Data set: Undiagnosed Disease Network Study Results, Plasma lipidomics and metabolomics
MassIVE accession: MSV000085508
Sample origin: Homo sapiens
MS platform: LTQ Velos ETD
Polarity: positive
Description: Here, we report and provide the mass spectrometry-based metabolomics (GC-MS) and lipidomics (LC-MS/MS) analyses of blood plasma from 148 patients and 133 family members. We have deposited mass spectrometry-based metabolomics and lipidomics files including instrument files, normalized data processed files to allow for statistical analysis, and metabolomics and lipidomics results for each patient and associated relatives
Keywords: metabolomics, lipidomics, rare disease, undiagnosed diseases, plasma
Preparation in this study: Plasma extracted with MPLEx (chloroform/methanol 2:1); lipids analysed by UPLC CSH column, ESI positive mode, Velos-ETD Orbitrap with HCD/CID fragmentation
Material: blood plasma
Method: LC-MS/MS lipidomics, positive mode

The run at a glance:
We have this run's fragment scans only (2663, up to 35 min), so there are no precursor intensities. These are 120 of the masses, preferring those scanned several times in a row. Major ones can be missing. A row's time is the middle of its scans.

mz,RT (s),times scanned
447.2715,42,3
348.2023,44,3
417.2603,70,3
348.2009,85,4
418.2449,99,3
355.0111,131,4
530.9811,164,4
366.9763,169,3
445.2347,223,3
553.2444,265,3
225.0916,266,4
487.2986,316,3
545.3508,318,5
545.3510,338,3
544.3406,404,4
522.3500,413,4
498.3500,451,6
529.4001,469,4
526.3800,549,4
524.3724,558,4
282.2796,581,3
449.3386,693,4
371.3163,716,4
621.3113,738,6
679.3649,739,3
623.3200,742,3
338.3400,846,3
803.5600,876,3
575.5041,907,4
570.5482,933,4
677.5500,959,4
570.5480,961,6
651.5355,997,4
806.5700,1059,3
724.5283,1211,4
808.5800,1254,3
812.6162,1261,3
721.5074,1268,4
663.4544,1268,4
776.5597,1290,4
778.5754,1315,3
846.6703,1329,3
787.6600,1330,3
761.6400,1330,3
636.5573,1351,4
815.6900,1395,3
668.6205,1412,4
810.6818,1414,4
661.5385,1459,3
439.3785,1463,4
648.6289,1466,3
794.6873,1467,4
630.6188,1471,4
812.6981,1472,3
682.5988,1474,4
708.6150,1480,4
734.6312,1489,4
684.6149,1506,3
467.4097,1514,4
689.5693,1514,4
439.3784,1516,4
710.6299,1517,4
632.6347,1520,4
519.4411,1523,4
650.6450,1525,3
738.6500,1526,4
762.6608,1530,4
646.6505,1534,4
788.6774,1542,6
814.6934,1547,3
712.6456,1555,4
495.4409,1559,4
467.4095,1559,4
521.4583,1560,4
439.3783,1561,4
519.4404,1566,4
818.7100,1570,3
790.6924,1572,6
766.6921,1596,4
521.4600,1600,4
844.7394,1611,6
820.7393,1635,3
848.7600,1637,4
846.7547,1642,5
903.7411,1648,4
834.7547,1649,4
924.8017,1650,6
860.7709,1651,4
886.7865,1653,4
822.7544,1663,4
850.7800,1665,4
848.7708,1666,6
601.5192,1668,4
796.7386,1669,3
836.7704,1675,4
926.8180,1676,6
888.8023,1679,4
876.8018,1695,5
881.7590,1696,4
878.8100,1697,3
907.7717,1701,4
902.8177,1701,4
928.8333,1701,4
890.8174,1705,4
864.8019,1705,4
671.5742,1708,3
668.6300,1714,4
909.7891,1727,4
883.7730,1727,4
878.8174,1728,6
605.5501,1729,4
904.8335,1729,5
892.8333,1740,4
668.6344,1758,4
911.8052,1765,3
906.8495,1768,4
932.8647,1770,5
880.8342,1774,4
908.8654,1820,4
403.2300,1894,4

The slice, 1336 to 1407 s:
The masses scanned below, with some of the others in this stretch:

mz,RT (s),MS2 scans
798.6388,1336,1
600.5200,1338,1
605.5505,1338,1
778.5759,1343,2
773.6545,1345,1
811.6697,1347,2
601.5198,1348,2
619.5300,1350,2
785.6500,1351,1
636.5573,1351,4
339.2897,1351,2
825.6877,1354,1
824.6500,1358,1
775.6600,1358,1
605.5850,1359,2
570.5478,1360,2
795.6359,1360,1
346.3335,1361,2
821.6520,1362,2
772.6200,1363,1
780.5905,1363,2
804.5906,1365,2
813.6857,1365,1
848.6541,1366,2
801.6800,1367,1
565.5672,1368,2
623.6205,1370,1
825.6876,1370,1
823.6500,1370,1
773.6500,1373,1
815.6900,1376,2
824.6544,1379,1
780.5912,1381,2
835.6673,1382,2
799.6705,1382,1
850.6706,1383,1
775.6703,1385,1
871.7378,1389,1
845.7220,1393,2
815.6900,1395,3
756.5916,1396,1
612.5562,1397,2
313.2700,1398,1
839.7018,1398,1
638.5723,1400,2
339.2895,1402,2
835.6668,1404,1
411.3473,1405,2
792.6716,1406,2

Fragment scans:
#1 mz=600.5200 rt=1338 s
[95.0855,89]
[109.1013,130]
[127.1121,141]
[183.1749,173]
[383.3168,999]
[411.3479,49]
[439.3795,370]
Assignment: Lipid: TG 32:0 (C35H66O6, [M+NH4]+). Sum composition; the individual chains are not resolved.
Peaks: 95.0855 C7H11+; 109.1013 C8H13+; 127.1121 C8H15O+; 183.1749 C12H23O+; 383.3168 C23H43O4+; 411.3479 C25H47O4+; 439.3795 C27H51O4+

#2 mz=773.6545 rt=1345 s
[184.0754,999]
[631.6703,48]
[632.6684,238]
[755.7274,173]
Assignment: Lipid SM 39:1;O2 (C44H89N2O6P, [M+H]+); chains and positions are not fixed.
Peaks: 184.0754 C12H10NO+

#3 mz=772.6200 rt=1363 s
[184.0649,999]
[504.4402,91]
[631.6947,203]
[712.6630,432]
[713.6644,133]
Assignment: Best ion formula, uncertain: C44H87NO7P+. Class: Glycerophospholipids. A better scan would help confirm this.

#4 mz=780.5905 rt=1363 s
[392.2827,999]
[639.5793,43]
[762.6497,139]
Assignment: Ion formula C45H83NO7P+; adduct and structure open. A better scan would help confirm this.

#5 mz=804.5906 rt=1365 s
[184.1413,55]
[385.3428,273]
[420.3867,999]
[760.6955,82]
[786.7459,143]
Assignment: Ion formula C47H83NO7P+; adduct and structure open. A better scan would help confirm this.

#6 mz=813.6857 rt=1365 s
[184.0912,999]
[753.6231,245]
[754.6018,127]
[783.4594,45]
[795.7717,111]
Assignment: Best ion formula, uncertain: C47H94N2O6P+. A better scan would help confirm this. Some main peaks are unassigned, so the spectrum may be mixed.

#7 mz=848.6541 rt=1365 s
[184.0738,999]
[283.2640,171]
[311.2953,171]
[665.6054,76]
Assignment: ether phosphatidylcholine; PC O-42:6; C50H90NO7P; [M+H]+.
Peaks: 184.0738 C5H15NO4P+; 283.2640 C18H35O2+; 311.2953 C20H39O2+; 665.6054 C49H77+

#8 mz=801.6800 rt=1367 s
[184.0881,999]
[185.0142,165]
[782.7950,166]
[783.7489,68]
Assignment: A weak lead: SM 41:2;O2, C46H91N2O6P, [M+H]+. What was isolated is the M+2 isotope of that ion.

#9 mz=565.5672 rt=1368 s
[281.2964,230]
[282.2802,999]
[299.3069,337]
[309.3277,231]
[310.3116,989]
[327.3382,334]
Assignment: [M+H]+ of C36H72N2O2; probably N-[2-(hexadecanoylamino)ethyl]octadecanamide, CCCCCCCCCCCCCCCCCC(=O)NCCNC(=O)CCCCCCCCCCCCCCC or a near isomer. Class: Fatty Acyls.
Peaks: 281.2964 C18H37N2+; 282.2802 C18H36NO+; 299.3069 C18H39N2O+; 309.3277 C20H41N2+; 310.3116 C20H40NO+; 327.3382 C20H43N2O+

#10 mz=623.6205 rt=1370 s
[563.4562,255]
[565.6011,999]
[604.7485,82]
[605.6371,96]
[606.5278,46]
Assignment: Likely inorganic or metal-containing ion. A better scan would help confirm this.

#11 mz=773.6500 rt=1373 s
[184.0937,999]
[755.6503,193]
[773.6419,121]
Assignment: Best ion formula, uncertain: C44H90N2O6P+. A better scan would help confirm this.

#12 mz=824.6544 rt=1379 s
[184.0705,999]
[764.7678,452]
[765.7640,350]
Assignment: Best ion formula, uncertain: C48H91NO7P+.

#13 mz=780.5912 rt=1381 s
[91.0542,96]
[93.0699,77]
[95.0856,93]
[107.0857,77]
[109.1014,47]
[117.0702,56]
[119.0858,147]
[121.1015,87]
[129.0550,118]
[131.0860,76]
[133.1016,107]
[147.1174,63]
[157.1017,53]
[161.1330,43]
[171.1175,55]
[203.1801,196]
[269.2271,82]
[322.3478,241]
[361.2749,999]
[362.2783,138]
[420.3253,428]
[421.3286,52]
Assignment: Ion formula C45H83NO7P+; adduct and structure open. Class: Glycerophospholipids.
Peaks: 91.0542 C7H7+; 93.0699 C7H9+; 95.0856 C7H11+; 107.0857 C8H11+; 109.1014 C8H13+; 117.0702 C9H9+; 119.0858 C9H11+; 121.1015 C9H13+; 129.0550 C6H9O3+; 131.0860 C10H11+; 133.1016 C10H13+; 147.1174 C11H15+; 157.1017 C12H13+; 161.1330 C12H17+; 171.1175 C13H15+; 203.1801 C15H23+; 269.2271 C20H29+; 322.3478 C22H44N+; 361.2749 C23H37O3+

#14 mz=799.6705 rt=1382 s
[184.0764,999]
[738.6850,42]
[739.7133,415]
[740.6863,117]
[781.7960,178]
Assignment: Ion C46H92N2O6P+, likely [M+H]+ of C46H91N2O6P; structure open.
Peaks: 184.0764 C12H10NO+

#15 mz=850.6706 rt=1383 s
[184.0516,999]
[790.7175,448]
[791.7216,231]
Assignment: Best ion formula, uncertain: C50H93NO7P+. A better scan would help confirm this.

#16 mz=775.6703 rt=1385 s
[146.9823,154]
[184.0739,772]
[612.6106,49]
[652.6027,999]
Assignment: Best ion formula, uncertain: C44H92N2O6P+.

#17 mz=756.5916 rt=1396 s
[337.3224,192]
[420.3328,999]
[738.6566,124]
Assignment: Best ion formula, uncertain: C43H83NO7P+. A better scan would help confirm this.

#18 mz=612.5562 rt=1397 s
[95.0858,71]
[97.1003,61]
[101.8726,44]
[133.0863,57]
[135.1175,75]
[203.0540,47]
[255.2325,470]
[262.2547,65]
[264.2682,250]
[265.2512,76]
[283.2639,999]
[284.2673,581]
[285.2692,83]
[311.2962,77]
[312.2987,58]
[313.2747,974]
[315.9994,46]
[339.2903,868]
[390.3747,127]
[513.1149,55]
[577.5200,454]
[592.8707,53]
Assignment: Ion formula C37H74NO5+; adduct and structure open. Class: Glycerolipids.
Peaks: 95.0858 C7H11+; 135.1175 C10H15+; 255.2325 C16H31O2+; 264.2682 C18H34N+; 283.2639 C18H35O2+; 311.2962 C20H39O2+; 313.2747 C19H37O3+; 339.2903 C21H39O3+; 577.5200 C37H69O4+ loss of H2O + NH3

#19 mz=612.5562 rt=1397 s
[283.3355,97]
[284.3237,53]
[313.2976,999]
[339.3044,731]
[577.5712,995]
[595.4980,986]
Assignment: Best ion formula, uncertain: C37H74NO5+. Some main peaks are unassigned, so the spectrum may be mixed.

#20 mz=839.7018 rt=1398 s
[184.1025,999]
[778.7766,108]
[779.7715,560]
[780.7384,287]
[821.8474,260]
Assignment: Best ion formula, uncertain: C49H96N2O6P+. A better scan would help confirm this.

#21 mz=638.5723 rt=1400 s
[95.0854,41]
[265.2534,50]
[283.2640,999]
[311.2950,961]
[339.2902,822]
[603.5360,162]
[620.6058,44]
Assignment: [M+NH4]+ of DG 18:1_18:1, C39H72O5 (rule-based lipid annotation).
Peaks: 95.0854 C7H11+; 265.2534 C18H33O+; 283.2640 C18H35O2+; 311.2950 C20H39O2+; 339.2902 C21H39O3+; 603.5360 C39H71O4+ loss of H2O + NH3

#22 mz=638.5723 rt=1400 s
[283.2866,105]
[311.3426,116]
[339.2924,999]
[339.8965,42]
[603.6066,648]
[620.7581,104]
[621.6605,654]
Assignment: Best ion formula, uncertain: C39H76NO5+. Some main peaks are unassigned, so the spectrum may be mixed.

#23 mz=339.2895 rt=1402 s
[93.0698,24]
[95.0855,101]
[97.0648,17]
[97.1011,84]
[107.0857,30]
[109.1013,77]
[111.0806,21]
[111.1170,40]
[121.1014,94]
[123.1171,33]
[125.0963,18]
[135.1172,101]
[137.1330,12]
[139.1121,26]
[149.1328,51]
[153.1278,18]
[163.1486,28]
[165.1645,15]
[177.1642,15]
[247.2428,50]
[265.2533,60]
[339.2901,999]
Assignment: Ion formula C21H39O3+; adduct and structure open.
Peaks: 93.0698 C7H9+; 95.0855 C7H11+; 97.0648 C6H9O+; 97.1011 C7H13+; 107.0857 C8H11+; 109.1013 C8H13+; 111.0806 C7H11O+; 111.1170 C8H15+; 121.1014 C9H13+; 123.1171 C9H15+; 125.0963 C8H13O+; 135.1172 C10H15+; 137.1330 C10H17+; 139.1121 C9H15O+; 149.1328 C11H17+; 153.1278 C10H17O+; 163.1486 C12H19+; 165.1645 C12H21+; 177.1642 C13H21+; 247.2428 C18H31+ loss of C3H8O3; 265.2533 C18H33O+ loss of C3H6O2; 339.2901 C21H39O3+ precursor

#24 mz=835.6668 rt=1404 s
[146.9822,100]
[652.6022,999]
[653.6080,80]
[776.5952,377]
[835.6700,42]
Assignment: Lipid SM 42:2;O2 (C47H93N2O6P, [M+Na]+); chains and positions are not fixed.
Peaks: 146.9822 C2H5NaO4P+; 776.5952 C44H84NNaO6P+ loss of C3H9N; 835.6700 C47H93N2NaO6P+ precursor

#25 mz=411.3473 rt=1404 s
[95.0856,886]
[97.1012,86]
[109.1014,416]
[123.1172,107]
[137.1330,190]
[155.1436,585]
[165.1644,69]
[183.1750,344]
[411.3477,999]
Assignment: Ion formula C25H47O4+; adduct and structure open. Class: Glycerolipids.
Peaks: 95.0856 C7H11+; 97.1012 C7H13+; 109.1014 C8H13+; 123.1172 C9H15+; 137.1330 C10H17+; 155.1436 C10H19O+; 165.1644 C12H21+; 183.1750 C12H23O+; 411.3477 C25H47O4+ precursor

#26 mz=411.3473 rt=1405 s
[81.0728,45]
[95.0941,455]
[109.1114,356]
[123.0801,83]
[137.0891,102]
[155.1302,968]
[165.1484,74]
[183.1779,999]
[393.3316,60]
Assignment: Ion formula C25H47O4+; adduct and structure open. A better scan would help confirm this. Some main peaks are unassigned, so the spectrum may be mixed.

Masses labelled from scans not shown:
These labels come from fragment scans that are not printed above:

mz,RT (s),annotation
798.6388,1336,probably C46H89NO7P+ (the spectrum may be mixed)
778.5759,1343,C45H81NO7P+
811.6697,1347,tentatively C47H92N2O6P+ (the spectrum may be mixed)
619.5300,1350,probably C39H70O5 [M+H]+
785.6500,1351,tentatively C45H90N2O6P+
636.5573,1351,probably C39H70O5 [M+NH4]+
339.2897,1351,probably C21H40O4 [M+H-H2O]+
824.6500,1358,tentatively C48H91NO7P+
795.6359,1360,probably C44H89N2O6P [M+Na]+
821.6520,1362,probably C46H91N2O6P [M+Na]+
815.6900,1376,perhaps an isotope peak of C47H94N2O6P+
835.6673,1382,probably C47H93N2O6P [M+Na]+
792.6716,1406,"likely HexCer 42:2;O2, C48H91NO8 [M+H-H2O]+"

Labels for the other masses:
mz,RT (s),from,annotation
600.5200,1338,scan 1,"TG 32:0, C35H66O6 [M+NH4]+"
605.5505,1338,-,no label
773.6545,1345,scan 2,"SM 39:1;O2, C44H89N2O6P [M+H]+"
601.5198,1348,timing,probably [M+H-H2O]+ of the molecule that gives 619.5300 (C39H70O5)
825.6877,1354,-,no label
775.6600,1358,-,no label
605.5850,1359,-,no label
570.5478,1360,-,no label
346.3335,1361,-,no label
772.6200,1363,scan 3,tentatively C44H87NO7P+
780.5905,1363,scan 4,probably C45H83NO7P+
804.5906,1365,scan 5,probably C47H83NO7P+
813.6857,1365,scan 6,tentatively C47H94N2O6P+ (the spectrum may be mixed)
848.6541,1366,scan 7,"PC O-42:6, C50H90NO7P [M+H]+"
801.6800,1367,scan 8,perhaps an isotope peak of C46H92N2O6P+
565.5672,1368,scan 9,"likely N-[2-(hexadecanoylamino)ethyl]octadecanamide or an isomer, C36H72N2O2 [M+H]+, usually a lab contaminant"
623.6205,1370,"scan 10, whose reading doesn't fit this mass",no label
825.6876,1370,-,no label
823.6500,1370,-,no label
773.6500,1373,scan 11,tentatively C44H90N2O6P+
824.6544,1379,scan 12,tentatively C48H91NO7P+
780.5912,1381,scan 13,C45H83NO7P+
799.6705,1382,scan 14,probably C46H91N2O6P [M+H]+
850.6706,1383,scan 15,tentatively C50H93NO7P+
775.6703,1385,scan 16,tentatively C44H92N2O6P+
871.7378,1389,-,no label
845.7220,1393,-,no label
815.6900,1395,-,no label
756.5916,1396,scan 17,tentatively C43H83NO7P+
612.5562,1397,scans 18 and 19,C37H74NO5+
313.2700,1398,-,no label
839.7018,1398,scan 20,tentatively C49H96N2O6P+
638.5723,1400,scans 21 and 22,"DG 18:1_18:1, C39H72O5 [M+NH4]+"
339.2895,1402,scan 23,C21H39O3+
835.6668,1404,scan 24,"SM 42:2;O2, C47H93N2O6P [M+Na]+"
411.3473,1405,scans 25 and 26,C25H47O4+

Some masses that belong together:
- At 1350 s, 2 masses probably come from one molecule, C39H70O5: 619.5300 [M+H]+ and 601.5198 [M+H-H2O]+.